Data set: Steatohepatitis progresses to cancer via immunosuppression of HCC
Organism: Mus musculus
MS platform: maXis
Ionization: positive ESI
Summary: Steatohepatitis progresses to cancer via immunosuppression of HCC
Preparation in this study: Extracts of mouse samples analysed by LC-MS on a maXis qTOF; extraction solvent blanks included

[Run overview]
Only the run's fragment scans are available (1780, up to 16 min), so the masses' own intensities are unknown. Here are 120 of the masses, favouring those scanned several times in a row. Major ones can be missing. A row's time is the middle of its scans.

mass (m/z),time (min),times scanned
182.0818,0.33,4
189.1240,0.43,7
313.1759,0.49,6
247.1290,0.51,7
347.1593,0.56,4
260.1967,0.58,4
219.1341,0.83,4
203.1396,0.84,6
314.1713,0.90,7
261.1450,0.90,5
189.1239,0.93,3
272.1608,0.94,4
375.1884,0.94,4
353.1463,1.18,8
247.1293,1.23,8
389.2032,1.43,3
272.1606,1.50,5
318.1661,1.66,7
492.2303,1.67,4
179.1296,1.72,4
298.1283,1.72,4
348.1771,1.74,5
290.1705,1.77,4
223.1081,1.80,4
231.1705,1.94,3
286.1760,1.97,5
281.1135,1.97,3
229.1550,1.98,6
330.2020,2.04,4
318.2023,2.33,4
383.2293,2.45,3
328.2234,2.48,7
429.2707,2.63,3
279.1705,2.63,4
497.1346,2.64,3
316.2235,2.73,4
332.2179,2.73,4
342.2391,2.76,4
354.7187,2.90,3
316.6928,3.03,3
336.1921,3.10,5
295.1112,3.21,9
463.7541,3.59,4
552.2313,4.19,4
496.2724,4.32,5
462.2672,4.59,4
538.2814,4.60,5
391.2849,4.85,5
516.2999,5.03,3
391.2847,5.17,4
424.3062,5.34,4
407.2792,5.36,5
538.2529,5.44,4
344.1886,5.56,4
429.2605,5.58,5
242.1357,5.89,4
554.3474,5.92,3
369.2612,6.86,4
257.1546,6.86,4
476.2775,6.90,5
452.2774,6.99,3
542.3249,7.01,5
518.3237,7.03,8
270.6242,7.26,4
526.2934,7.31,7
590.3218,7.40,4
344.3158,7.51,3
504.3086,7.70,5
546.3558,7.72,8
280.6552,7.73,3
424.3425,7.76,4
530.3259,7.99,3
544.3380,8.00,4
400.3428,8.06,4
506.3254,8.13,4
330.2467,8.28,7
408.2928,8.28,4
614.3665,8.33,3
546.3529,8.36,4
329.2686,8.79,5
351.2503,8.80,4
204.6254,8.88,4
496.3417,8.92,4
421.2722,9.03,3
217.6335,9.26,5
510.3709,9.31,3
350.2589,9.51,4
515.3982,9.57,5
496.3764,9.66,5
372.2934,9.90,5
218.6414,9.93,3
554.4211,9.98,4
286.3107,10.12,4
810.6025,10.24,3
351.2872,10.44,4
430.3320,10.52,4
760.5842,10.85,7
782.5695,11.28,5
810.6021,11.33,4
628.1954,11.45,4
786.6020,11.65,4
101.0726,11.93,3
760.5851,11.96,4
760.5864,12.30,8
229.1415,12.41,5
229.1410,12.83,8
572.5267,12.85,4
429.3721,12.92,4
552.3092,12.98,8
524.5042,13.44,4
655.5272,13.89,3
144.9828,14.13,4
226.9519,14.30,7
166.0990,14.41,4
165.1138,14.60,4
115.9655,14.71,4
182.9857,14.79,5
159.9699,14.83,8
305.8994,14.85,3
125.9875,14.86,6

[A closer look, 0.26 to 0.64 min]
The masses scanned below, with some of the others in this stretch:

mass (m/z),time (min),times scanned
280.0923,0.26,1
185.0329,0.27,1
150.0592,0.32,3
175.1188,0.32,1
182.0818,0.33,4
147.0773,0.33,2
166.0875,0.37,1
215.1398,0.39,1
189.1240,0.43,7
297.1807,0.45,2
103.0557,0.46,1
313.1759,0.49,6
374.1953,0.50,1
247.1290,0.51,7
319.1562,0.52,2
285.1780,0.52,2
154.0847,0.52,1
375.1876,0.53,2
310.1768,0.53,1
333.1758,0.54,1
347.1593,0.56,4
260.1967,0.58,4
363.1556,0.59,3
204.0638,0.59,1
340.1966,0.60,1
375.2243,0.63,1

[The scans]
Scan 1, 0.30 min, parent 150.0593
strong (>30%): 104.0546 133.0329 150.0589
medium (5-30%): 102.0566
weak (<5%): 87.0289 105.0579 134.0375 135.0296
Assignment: Precursor loses NH3 to 133.0329, CH2O2 to 104.0546, CH4S to 102.0566. No formula scored well. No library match.

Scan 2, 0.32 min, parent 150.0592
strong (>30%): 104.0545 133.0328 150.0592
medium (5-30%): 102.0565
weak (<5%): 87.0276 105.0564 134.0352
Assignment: Best ion formula, uncertain: C5H12NO2S+. A better scan would help confirm this.

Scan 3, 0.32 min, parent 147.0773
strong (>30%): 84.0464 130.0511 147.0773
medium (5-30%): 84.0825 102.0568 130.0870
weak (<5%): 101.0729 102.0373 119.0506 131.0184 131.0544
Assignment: Ion formula C5H11N2O3+; adduct and structure open. May be an in-source fragment. Estimated probability 0.94.
Assigned peaks:
- 130.0511: C5H8NO3+ (NH3 lost)
- 147.0773: C5H11N2O3+ precursor

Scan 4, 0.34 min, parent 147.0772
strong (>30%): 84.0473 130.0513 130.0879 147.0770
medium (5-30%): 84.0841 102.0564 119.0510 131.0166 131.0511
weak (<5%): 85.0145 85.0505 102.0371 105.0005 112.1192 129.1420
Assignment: Best ion formula, uncertain: C5H11N2O3+. May be an in-source fragment.

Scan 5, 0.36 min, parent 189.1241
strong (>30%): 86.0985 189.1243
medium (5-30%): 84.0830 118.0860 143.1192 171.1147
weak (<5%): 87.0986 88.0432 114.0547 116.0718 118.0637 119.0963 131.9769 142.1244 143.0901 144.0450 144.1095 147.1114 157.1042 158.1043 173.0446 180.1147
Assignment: Ion formula C8H17N2O3+; adduct and structure open. A better scan would help confirm this.

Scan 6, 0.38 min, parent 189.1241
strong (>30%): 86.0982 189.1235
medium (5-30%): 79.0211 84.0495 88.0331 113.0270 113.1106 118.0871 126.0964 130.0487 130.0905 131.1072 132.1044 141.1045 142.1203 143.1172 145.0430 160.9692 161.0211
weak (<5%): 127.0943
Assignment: Best ion formula, uncertain: C8H17N2O3+.

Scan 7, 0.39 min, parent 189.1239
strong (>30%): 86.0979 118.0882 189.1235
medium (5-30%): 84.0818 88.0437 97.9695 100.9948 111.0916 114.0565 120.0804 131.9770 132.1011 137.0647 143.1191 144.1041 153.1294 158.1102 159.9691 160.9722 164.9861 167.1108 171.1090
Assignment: Likely formula C8H16N2O3 ([M+H]+, ion C8H17N2O3+).

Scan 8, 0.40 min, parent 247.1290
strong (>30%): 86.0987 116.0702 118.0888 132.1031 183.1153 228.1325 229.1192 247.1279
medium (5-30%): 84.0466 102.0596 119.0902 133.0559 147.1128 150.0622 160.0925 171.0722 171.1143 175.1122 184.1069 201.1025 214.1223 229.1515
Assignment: Precursor loses H2O to 229.1192. Fragments with one fitting formula: 147.1128 C6H15N2O2+, 116.0702 C5H10NO2+. No formula scored well. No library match.

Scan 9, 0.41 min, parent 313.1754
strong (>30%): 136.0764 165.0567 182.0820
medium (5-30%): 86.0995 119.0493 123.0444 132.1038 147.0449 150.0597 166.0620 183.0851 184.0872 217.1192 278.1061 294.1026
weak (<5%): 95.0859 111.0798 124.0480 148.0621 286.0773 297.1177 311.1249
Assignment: Fragments with one fitting formula: 136.0764 C8H10NO+, 123.0444 C7H7O2+. Often a marker: 136.0764 (tyrosine immonium); isomers are possible. No formula scored well. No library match.

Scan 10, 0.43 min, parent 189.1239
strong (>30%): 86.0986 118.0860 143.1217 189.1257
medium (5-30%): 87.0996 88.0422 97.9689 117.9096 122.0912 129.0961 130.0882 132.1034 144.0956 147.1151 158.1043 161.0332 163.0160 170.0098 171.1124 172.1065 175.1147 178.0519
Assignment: Fragments with one fitting formula: 118.0860 C5H12NO2+. No formula scored well. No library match.

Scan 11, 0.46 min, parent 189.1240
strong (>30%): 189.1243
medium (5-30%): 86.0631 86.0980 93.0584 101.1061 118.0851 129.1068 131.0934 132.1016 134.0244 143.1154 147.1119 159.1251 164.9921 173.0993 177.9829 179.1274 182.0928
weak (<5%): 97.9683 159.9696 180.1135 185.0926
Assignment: Likely formula C8H16N2O3 ([M+H]+, ion C8H17N2O3+).

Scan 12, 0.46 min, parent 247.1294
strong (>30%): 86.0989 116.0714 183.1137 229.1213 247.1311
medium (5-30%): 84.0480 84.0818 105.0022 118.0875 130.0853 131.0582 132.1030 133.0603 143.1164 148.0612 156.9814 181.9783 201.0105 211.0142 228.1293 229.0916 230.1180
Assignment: Best ion formula, uncertain: C10H19N2O5+.

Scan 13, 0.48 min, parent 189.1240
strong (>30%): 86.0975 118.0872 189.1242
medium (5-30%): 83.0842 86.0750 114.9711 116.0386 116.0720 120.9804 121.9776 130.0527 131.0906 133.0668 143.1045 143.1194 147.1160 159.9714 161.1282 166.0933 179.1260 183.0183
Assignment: Likely formula C8H16N2O3 ([M+H]+, ion C8H17N2O3+).

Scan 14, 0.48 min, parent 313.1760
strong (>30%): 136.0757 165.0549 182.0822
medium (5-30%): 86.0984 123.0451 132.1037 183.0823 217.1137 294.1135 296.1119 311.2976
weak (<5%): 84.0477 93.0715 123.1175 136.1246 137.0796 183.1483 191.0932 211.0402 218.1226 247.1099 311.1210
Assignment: Fragments with one fitting formula: 123.0451 C7H7O2+. Ranked ion formulas (unconfirmed): C15H25N2O5+, score 0.26. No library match.

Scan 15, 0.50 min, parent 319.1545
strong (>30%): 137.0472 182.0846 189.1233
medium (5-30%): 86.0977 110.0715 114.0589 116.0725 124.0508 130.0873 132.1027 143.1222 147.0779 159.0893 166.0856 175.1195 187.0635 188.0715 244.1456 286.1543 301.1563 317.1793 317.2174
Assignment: Precursor loses C6H8O6 to 143.1222. Fragments with one fitting formula: 132.1027 C6H14NO2+, 130.0873 C6H12NO2+, 124.0508 C5H6N3O+, 110.0715 C5H8N3+. No formula scored well. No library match.

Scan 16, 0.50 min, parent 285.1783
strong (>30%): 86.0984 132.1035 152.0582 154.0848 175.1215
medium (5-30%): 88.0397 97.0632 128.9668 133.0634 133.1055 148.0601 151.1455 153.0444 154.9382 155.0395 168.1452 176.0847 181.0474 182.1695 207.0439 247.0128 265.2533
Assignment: Best ion formula, uncertain: C12H26N2NaO4+. This ion alone may not settle the call. Some main peaks are unassigned, so the spectrum may be mixed.

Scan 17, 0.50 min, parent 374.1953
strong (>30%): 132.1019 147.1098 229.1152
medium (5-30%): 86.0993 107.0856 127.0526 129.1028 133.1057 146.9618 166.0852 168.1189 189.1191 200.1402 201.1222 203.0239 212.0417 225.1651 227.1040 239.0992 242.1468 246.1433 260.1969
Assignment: Fragments with one fitting formula: 129.1028 C6H13N2O+, 107.0856 C8H11+. No formula scored well. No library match.

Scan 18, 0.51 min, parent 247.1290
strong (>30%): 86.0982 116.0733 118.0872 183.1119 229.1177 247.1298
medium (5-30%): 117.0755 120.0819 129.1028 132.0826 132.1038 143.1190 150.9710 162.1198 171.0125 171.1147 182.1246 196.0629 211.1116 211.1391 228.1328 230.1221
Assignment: Best ion formula, uncertain: C10H19N2O5+.

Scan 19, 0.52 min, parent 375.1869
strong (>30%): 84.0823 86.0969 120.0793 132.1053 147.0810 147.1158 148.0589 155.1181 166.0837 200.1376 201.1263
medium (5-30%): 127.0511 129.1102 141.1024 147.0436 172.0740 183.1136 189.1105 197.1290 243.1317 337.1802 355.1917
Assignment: Fragments with one fitting formula: 86.0969 C5H12N+. Often a marker: 86.0969 (leucine or isoleucine immonium); isomers are possible. No formula scored well. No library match.

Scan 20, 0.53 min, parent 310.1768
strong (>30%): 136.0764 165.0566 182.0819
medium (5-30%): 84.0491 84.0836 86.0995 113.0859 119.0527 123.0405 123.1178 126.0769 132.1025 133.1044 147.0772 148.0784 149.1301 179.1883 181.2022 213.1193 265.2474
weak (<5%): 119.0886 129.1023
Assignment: Likely formula C15H23N3O4 ([M+H]+, ion C15H24N3O4+). Estimated probability 0.73.
Structure candidates for C15H23N3O4 [M+H]+, most likely first:
- H-Lys-Tyr-OH, NCCCCC(N)C(=O)NC(Cc1ccc(O)cc1)C(=O)O, p=0.22
- tyrosyllysine, NCCCCC(NC(=O)C(N)Cc1ccc(O)cc1)C(=O)O, p=0.07
- none of these, p=0.71
Assigned peaks:
- 123.0405: C2H7N2O4+ (C13H17N lost)
- 123.1178: C9H15+ (C6H9N3O4 lost)
- 129.1023: C6H13N2O+ (C9H11NO3 lost)
- 132.1025: C6H14NO2+ (C9H10N2O2 lost)
- 136.0764: C8H10NO+ (C7H14N2O3 lost)
- 147.0772: C5H11N2O3+ (C10H13NO lost)
- 182.0819: C9H12NO3+ (C6H12N2O lost)

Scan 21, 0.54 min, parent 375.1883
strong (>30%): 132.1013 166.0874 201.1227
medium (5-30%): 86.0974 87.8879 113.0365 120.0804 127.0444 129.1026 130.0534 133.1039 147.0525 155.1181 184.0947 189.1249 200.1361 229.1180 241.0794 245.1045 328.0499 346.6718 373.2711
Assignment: Best ion formula, uncertain: C15H27N4O7+. The call may need more than this one scan. Estimated probability 0.55.
Assigned peaks:
- 86.0974: C5H12N+
- 120.0804: C8H10N+
- 129.1026: C6H13N2O+
- 130.0534: C8H6N2+•
- 155.1181: C8H15N2O+
- 166.0874: C9H12NO2+
- 189.1249: C8H17N2O3+ (C7H10N2O4 lost)
- 229.1180: C10H17N2O4+ (C5H10N2O3 lost)
- 241.0794: C5H13N4O7+ (C10H14 lost)
- 245.1045: C12H13N4O2+

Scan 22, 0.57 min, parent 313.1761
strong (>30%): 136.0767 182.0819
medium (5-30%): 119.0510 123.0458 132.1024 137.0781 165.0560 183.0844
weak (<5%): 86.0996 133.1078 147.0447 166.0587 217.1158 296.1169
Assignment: Fragments with one fitting formula: 136.0767 C8H10NO+, 132.1024 C6H14NO2+. Often a marker: 136.0767 (tyrosine immonium); isomers are possible. Ranked ion formulas (unconfirmed): C15H25N2O5+, score 0.18. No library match.

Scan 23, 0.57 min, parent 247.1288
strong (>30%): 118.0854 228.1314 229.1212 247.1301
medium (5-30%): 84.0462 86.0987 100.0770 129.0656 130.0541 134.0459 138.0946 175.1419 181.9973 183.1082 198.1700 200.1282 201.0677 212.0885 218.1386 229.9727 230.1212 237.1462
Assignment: Best ion formula, uncertain: C10H19N2O5+. A better scan would help confirm this.

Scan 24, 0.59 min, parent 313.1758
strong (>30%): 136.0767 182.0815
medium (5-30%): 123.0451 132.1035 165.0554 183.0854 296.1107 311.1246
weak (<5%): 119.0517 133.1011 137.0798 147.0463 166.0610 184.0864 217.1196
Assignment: Fragments with one fitting formula: 136.0767 C8H10NO+, 123.0451 C7H7O2+. Often a marker: 136.0767 (tyrosine immonium); isomers are possible. Ranked ion formulas (unconfirmed): C15H25N2O5+, score 0.40. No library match.

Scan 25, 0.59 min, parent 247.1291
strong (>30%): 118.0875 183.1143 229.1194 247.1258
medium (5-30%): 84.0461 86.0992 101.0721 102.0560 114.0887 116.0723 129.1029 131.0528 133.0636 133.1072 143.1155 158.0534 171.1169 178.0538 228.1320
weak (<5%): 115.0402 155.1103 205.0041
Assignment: Likely formula C10H18N2O5 ([M+H]+, ion C10H19N2O5+). A better scan would help confirm this. Estimated probability 0.77.
Structure candidates for C10H18N2O5 [M+H]+, most likely first:
- Leu-Asp, CC(C)CC(N)C(=O)NC(CC(=O)O)C(=O)O, p=0.24
- Ile-Asp, CCC(C)C(N)C(=O)NC(CC(=O)O)C(=O)O, p=0.09
- aspartylleucine, CC(C)CC(NC(=O)C(N)CC(=O)O)C(=O)O, p=0.03
- none of these, p=0.64
Assigned peaks:
- 101.0721: C4H9N2O+ (C6H10O4 lost)
- 102.0560: C4H8NO2+ (C6H11NO3 lost)
- 115.0402: C5H7O3+ (C5H12N2O2 lost)
- 118.0875: C5H12NO2+ (C5H7NO3 lost)
- 129.1029: C6H13N2O+ (C4H6O4 lost)
- 183.1143: C9H15N2O2+ (CH2O2 + H2O lost)
- 229.1194: C10H17N2O4+ (H2O lost)

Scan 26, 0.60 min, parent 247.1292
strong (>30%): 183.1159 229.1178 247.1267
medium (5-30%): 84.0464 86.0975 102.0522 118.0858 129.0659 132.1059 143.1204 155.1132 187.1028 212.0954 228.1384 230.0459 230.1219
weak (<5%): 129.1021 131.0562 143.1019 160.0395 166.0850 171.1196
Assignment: Ion formula C10H19N2O5+; adduct and structure open. A better scan would help confirm this.

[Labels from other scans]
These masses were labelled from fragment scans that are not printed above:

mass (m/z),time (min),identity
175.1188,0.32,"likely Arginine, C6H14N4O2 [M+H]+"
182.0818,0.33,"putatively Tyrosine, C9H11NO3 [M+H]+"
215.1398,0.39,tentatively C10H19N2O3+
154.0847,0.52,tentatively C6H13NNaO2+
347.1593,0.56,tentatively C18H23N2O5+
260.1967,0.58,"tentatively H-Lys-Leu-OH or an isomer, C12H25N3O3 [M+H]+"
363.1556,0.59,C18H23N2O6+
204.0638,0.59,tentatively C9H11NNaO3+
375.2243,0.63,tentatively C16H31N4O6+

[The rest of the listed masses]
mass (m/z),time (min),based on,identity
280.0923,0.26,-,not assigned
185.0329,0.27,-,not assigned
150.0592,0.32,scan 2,tentatively C5H12NO2S+
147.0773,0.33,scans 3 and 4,probably C5H11N2O3+
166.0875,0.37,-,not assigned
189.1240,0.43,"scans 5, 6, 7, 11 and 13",probably C8H16N2O3 [M+H]+
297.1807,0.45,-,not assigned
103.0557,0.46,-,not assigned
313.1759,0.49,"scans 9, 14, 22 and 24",not assigned
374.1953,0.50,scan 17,not assigned
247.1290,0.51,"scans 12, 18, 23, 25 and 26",probably C10H18N2O5 [M+H]+
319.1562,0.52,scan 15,not assigned
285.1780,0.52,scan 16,tentatively C12H26N2NaO4+ (the spectrum may be mixed)
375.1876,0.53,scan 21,tentatively C15H27N4O7+
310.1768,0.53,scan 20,probably C15H23N3O4 [M+H]+
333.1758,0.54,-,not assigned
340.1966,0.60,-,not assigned